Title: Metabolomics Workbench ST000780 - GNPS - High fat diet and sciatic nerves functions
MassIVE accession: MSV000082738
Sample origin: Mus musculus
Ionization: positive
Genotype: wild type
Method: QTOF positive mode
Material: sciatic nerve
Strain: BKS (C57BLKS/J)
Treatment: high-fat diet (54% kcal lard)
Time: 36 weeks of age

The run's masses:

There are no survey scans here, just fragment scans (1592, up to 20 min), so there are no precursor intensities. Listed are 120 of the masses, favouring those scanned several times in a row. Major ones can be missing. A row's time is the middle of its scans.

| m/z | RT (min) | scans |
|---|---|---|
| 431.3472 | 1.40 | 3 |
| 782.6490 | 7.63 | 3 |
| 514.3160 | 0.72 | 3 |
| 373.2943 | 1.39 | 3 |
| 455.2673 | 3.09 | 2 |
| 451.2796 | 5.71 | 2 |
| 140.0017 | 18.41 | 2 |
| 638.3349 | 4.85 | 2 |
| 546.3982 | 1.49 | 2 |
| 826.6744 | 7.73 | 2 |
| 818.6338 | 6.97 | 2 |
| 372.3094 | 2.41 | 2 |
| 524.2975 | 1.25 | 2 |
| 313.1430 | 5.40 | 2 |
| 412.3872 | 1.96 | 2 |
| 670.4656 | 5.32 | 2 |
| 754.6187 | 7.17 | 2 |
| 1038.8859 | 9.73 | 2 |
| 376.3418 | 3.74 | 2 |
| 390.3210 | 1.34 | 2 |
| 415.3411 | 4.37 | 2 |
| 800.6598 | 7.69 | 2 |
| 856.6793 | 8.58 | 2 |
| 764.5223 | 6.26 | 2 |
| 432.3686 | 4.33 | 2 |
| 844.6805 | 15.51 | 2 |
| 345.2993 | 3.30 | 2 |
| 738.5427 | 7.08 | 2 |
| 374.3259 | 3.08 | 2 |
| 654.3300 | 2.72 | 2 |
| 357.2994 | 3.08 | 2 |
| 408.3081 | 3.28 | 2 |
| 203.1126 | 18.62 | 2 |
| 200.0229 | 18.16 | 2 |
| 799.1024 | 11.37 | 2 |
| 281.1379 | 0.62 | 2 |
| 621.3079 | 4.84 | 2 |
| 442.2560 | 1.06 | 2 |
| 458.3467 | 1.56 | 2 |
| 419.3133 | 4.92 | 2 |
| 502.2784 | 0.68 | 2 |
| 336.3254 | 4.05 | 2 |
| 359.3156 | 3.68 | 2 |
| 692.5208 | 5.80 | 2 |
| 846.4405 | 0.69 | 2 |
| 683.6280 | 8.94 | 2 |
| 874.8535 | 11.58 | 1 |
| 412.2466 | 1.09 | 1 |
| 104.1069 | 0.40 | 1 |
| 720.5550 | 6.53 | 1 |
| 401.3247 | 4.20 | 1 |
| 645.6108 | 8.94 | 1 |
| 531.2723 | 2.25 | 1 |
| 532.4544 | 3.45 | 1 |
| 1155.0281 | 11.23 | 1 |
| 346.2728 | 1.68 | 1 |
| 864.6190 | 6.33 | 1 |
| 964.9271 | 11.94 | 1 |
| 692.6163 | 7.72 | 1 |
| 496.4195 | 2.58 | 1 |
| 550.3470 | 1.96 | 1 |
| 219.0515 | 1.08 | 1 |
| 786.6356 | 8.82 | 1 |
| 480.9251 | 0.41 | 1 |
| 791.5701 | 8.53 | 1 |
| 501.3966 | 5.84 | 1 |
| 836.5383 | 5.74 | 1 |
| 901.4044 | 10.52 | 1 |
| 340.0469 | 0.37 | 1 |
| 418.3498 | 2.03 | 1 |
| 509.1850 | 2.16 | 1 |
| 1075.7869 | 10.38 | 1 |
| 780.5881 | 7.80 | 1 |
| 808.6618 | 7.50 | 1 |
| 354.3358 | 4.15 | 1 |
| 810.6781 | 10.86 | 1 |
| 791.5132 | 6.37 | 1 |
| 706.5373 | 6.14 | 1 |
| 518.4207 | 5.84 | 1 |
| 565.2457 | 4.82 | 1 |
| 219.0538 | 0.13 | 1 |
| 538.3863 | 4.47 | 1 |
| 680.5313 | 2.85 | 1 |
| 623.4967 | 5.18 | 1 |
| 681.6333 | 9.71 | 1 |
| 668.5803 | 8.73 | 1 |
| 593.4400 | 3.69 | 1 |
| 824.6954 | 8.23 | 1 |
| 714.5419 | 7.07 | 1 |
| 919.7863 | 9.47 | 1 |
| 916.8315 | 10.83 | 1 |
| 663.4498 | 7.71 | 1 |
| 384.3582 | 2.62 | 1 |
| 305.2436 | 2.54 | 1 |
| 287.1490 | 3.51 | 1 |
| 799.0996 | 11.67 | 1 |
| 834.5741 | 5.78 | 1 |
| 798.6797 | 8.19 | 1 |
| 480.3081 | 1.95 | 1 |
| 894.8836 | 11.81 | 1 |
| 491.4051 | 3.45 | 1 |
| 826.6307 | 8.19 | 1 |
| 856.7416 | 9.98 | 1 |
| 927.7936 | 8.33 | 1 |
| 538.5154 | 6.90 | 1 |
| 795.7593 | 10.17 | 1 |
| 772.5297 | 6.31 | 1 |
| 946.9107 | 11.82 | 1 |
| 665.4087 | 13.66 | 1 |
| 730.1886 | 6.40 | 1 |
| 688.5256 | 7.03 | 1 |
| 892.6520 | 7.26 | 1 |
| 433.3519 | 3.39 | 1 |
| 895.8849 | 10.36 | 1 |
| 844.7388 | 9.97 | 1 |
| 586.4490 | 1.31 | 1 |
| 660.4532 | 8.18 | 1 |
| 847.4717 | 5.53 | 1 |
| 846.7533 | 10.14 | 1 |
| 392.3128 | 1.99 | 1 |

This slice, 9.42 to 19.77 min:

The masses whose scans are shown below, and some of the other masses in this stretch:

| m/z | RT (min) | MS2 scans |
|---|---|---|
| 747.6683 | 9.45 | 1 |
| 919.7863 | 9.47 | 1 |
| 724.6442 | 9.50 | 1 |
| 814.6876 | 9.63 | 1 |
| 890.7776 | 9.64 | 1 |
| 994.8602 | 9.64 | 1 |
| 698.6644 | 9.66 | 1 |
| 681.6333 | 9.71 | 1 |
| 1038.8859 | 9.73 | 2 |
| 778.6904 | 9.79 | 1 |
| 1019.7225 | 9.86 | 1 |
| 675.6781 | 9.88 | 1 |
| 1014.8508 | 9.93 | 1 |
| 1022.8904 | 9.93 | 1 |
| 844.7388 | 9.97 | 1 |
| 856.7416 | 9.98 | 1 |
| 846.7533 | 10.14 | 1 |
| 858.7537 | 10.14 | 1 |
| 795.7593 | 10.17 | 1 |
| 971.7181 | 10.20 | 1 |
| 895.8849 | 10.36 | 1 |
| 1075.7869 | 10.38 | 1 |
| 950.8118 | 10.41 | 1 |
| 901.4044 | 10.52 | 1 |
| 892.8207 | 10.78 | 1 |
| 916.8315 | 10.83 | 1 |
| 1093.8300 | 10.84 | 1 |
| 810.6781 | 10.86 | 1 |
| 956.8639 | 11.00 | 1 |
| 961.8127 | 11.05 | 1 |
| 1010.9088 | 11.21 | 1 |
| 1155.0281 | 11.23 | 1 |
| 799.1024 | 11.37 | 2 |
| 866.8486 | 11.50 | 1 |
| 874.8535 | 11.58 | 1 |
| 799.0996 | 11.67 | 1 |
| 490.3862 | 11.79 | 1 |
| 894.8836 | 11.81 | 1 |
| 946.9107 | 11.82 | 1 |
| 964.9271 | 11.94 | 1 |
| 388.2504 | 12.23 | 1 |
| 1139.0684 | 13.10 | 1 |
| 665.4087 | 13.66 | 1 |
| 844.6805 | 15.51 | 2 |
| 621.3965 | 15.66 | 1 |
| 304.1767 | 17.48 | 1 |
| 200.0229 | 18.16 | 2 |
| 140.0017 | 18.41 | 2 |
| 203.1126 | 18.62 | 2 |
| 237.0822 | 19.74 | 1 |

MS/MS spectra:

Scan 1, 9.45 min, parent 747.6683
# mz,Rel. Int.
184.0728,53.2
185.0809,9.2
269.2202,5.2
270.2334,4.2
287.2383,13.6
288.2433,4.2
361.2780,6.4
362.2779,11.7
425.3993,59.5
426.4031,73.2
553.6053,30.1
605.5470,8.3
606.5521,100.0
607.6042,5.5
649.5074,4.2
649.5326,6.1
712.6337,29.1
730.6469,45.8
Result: Precursor loses NH3 to 730.6469, H2O + NH3 to 712.6337.

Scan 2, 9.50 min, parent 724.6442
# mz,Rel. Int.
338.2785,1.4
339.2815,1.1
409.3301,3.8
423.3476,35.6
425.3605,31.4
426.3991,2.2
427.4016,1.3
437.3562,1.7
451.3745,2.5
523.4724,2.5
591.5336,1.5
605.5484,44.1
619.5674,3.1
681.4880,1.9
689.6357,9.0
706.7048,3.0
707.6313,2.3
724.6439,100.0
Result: Composition C44H86NO6+; not identified further. (p = 0.96).
Fragment ions: 409.3301 C25H45O4+ | 423.3476 C26H47O4+ | 425.3605 C26H49O4+ | 523.4724 C33H63O4+ | 605.5484 C39H73O4+ | 619.5674 C40H75O4+ | 689.6357 C44H83NO4+• | 724.6439 C44H86NO6+ precursor

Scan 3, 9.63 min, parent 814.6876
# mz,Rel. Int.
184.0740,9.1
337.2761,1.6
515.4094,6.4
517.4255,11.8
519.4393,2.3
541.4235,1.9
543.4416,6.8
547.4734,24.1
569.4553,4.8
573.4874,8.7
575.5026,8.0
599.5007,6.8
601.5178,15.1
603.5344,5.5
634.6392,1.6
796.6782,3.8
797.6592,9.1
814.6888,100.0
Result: Level 3: TG 48:5 | C51H88O6 | [M+NH4]+. Sum composition; the individual chains are not resolved.
Fragment ions: 337.2761 C21H37O3+ | 515.4094 C33H55O4+ | 517.4255 C33H57O4+ | 519.4393 C33H59O4+ | 541.4235 C35H57O4+ | 543.4416 C35H59O4+ | 547.4734 C35H63O4+ | 569.4553 C37H61O4+ | 573.4874 C37H65O4+ | 575.5026 C37H67O4+ | 599.5007 C39H67O4+ | 601.5178 C39H69O4+ | 603.5344 C39H71O4+ | 796.6782 C51H90NO5+ (H2O lost) | 814.6888 C51H92NO6+ precursor

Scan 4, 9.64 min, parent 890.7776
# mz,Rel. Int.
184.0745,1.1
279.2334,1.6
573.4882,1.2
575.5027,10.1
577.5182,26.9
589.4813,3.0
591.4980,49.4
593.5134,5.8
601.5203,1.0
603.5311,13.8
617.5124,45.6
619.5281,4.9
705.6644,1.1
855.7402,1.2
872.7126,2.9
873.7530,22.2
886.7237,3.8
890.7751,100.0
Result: C55H100O7, seen as [M+NH4]+: TG 52:3;O.
Fragment ions: 279.2334 C18H31O2+ | 577.5182 C37H69O4+ | 589.4813 C37H65O5+ | 591.4980 C37H67O5+ | 593.5134 C37H69O5+ | 601.5203 C39H69O4+ | 617.5124 C39H69O5+ | 890.7751 C55H104NO7+ precursor

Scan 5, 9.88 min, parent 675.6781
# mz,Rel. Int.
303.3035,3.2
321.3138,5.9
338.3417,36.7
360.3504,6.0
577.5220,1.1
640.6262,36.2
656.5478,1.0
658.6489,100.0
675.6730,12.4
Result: Formula candidates: C44H87N2O2+ 0.73. Assuming C44H87N2O2+: fragments: 658.6489 C44H84NO2+, 338.3417 C22H44NO+, 321.3138 C22H41O+.

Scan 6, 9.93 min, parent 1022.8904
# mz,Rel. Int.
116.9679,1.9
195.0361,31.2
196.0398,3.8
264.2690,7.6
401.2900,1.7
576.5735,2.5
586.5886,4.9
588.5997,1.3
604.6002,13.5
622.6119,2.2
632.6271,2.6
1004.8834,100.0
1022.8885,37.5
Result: Ion C62H120NO9+, likely [M+H]+ of C62H119NO9; structure open. (p = 0.94).
Fragment ions: 264.2690 C18H34N+ | 604.6002 C40H78NO2+ | 1004.8834 C62H118NO8+ (H2O lost) | 1022.8885 C62H120NO9+ precursor
Structure candidates for C62H119NO9 [M+H]+, most likely first: CCCCCCCCCCCCCC=CC(O)C(COC1OC(CO)C(O)C(O)C1OC(=O)CCCCCCCCCCCCCCC)NC(=O)CCCCCCCCCCCCCCCCCCCCC (in silico) (20%) | CCCCCCCCCCCCCC=CC(O)C(COC1OC(COC(=O)CCCCCCCCCCCCCCC)C(O)C(O)C1O)NC(=O)CCCCCCCCCCCCCCCCCCCCC (in silico) (4%) | something else (76%)

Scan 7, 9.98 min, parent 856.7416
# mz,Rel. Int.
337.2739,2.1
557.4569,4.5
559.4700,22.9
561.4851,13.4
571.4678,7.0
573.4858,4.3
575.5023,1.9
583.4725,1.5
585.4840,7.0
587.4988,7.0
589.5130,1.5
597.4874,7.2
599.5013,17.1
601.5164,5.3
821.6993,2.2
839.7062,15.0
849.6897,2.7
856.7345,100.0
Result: Composition C54H98NO6+; not identified further. (p = 1.00).
Fragment ions: 337.2739 C21H37O3+ | 557.4569 C36H61O4+ | 559.4700 C36H63O4+ | 561.4851 C36H65O4+ | 573.4858 C37H65O4+ | 575.5023 C37H67O4+ | 583.4725 C38H63O4+ | 597.4874 C39H65O4+ | 599.5013 C39H67O4+ | 601.5164 C39H69O4+ | 821.6993 C54H93O5+ (H2O + NH3 lost) | 856.7345 C54H98NO6+ precursor

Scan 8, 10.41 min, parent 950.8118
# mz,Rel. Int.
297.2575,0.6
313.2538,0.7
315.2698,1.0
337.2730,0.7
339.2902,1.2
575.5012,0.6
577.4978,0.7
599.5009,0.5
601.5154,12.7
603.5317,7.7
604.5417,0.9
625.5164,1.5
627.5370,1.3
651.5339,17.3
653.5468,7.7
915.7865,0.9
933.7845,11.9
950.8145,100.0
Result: Composition C61H108NO6+; not identified further.

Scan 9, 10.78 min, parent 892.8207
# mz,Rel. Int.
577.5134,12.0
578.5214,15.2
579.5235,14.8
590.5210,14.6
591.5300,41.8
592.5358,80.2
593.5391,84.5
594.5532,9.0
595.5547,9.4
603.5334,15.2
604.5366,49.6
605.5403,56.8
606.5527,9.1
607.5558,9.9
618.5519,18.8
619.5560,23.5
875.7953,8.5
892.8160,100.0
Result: Best ion formula, uncertain: C56H108NO6+. The selected precursor is its M+2 isotope peak.

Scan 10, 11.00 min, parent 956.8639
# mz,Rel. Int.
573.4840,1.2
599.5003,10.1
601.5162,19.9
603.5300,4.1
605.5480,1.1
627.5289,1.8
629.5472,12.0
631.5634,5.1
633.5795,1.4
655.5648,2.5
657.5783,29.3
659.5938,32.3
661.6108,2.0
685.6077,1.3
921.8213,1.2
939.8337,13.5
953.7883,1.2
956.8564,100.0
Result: triacylglycerol; TG 58:4; C61H110O6; [M+NH4]+. Only the total of carbons and double bonds is known.
Fragment ions: 599.5003 C39H67O4+ | 601.5162 C39H69O4+ | 629.5472 C41H73O4+ | 631.5634 C41H75O4+ | 633.5795 C41H77O4+ | 655.5648 C43H75O4+ | 657.5783 C43H77O4+ | 661.6108 C43H81O4+ | 939.8337 C61H111O6+ (NH3 lost) | 956.8564 C61H114NO6+ precursor

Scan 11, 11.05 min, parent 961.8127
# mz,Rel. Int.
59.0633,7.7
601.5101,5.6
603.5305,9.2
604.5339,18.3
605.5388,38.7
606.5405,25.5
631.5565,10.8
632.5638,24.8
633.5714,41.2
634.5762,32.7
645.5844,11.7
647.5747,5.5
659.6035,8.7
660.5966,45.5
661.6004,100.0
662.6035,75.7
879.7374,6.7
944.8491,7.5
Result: Appears at about the same time as scan 10, and together they fit one molecule, C61H110O6, as [M+NH4]+ there and [M+Na]+ here. So this ion is probably C61H110NaO6+.

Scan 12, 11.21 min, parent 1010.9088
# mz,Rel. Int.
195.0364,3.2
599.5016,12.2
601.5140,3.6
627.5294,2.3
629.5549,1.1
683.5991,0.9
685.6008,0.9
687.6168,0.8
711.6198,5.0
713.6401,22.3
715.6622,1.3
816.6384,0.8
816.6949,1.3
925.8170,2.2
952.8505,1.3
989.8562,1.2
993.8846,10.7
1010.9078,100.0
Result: Composition C65H120NO6+; not identified further.

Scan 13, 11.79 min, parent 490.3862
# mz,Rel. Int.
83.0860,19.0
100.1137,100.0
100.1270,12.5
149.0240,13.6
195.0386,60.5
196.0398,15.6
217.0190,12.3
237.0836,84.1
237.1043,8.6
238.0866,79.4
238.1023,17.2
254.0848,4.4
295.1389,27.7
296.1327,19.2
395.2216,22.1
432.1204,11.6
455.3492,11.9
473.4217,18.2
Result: Precursor loses H2O + NH3 to 455.3492. By mass alone: 83.0860 C6H11+.

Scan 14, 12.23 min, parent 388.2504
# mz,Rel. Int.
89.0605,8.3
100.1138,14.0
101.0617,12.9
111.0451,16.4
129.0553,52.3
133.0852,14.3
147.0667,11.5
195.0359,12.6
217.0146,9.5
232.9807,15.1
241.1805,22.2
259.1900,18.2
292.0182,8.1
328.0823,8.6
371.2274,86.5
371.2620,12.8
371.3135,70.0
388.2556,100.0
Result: By mass alone: 129.0553 C6H9O3+, 111.0451 C6H7O2+, 89.0605 C4H9O2+.

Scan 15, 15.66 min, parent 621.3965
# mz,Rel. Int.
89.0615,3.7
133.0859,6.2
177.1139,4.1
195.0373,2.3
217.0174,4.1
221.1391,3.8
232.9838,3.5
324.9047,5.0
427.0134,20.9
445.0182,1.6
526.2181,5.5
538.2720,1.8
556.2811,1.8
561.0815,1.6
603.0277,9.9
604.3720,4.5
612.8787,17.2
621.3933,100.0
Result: Precursor loses NH3 to 604.3720.

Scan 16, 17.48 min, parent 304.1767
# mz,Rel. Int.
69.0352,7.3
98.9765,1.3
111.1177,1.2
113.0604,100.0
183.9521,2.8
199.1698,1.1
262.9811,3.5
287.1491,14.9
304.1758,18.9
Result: Tentatively C=C(C)C(=O)OCCOCCOCCOC(=O)C(=C)C or a related isomer (C14H22O6, [M+NH4]+). (p = 0.52).
Fragment ions: 113.0604 C6H9O2+ | 287.1491 C14H23O6+ (NH3 lost) | 304.1758 C14H26NO6+ precursor
Structure candidates for C14H22O6 [M+NH4]+, most likely first: C=C(C)C(=O)OCCOCCOCCOC(=O)C(=C)C (47%) | something else (53%)

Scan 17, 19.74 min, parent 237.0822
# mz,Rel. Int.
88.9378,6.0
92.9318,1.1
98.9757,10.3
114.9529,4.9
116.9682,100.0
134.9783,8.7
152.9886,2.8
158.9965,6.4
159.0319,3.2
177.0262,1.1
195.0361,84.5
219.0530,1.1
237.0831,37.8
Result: Likely inorganic or metal-containing ion. (p = 0.93)

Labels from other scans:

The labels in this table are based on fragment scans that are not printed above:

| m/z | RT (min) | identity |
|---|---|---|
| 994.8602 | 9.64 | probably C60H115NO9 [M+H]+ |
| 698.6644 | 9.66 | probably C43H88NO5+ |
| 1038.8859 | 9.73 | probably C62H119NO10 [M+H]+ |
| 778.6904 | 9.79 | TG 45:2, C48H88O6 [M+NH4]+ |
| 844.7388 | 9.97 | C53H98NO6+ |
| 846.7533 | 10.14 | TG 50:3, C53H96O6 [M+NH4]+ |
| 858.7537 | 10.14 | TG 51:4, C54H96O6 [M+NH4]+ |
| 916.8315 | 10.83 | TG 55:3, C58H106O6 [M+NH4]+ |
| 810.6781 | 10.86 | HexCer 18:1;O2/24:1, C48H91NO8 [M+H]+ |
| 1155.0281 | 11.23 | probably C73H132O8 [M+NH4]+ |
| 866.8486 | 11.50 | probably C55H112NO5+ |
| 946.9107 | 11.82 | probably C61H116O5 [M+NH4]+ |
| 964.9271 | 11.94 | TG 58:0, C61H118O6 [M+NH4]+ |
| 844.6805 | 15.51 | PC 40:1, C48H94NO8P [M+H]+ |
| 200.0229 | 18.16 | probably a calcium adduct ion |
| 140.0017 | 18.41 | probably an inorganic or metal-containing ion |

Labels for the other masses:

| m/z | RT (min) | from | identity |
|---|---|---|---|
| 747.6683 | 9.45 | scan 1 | not assigned |
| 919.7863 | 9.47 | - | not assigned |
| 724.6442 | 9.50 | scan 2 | C44H86NO6+ |
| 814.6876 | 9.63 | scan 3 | TG 48:5, C51H88O6 [M+NH4]+ |
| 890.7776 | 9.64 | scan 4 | putatively TG 52:3;O, C55H100O7 [M+NH4]+ |
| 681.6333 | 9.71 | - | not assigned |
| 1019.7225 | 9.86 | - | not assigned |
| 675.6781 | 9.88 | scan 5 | not assigned |
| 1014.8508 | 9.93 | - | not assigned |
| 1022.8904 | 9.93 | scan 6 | probably C62H119NO9 [M+H]+ |
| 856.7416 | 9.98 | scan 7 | C54H98NO6+ |
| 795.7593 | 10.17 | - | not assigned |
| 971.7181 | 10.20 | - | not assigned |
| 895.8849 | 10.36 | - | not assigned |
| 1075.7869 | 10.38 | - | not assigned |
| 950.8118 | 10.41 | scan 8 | probably C61H108NO6+ |
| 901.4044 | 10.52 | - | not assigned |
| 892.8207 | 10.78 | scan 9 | perhaps an isotope peak of C56H108NO6+ |
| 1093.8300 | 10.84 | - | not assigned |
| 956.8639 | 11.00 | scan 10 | TG 58:4, C61H110O6 [M+NH4]+ |
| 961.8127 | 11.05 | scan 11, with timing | probably [M+Na]+ of the molecule that gives 956.8639 (TG 58:4) |
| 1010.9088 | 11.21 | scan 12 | probably C65H120NO6+ |
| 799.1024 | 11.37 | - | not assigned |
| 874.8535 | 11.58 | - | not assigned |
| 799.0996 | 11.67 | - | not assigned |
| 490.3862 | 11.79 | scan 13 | not assigned |
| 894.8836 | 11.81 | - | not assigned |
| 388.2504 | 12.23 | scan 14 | not assigned |
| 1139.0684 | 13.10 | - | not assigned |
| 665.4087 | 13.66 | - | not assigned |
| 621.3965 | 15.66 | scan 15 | not assigned |
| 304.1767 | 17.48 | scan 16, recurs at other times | tentatively C=C(C)C(=O)OCCOCCOCCOC(=O)C(=C)C or an isomer, C14H22O6 [M+NH4]+, usually a lab contaminant (perhaps background, or a peak's tail) |
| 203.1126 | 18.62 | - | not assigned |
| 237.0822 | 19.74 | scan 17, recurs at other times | probably an inorganic or metal-containing ion (perhaps background, or a peak's tail) |

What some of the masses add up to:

- At 11.00 min, 2 masses probably come from one molecule, TG 58:4 (C61H110O6): 956.8639 [M+NH4]+ and 961.8127 [M+Na]+.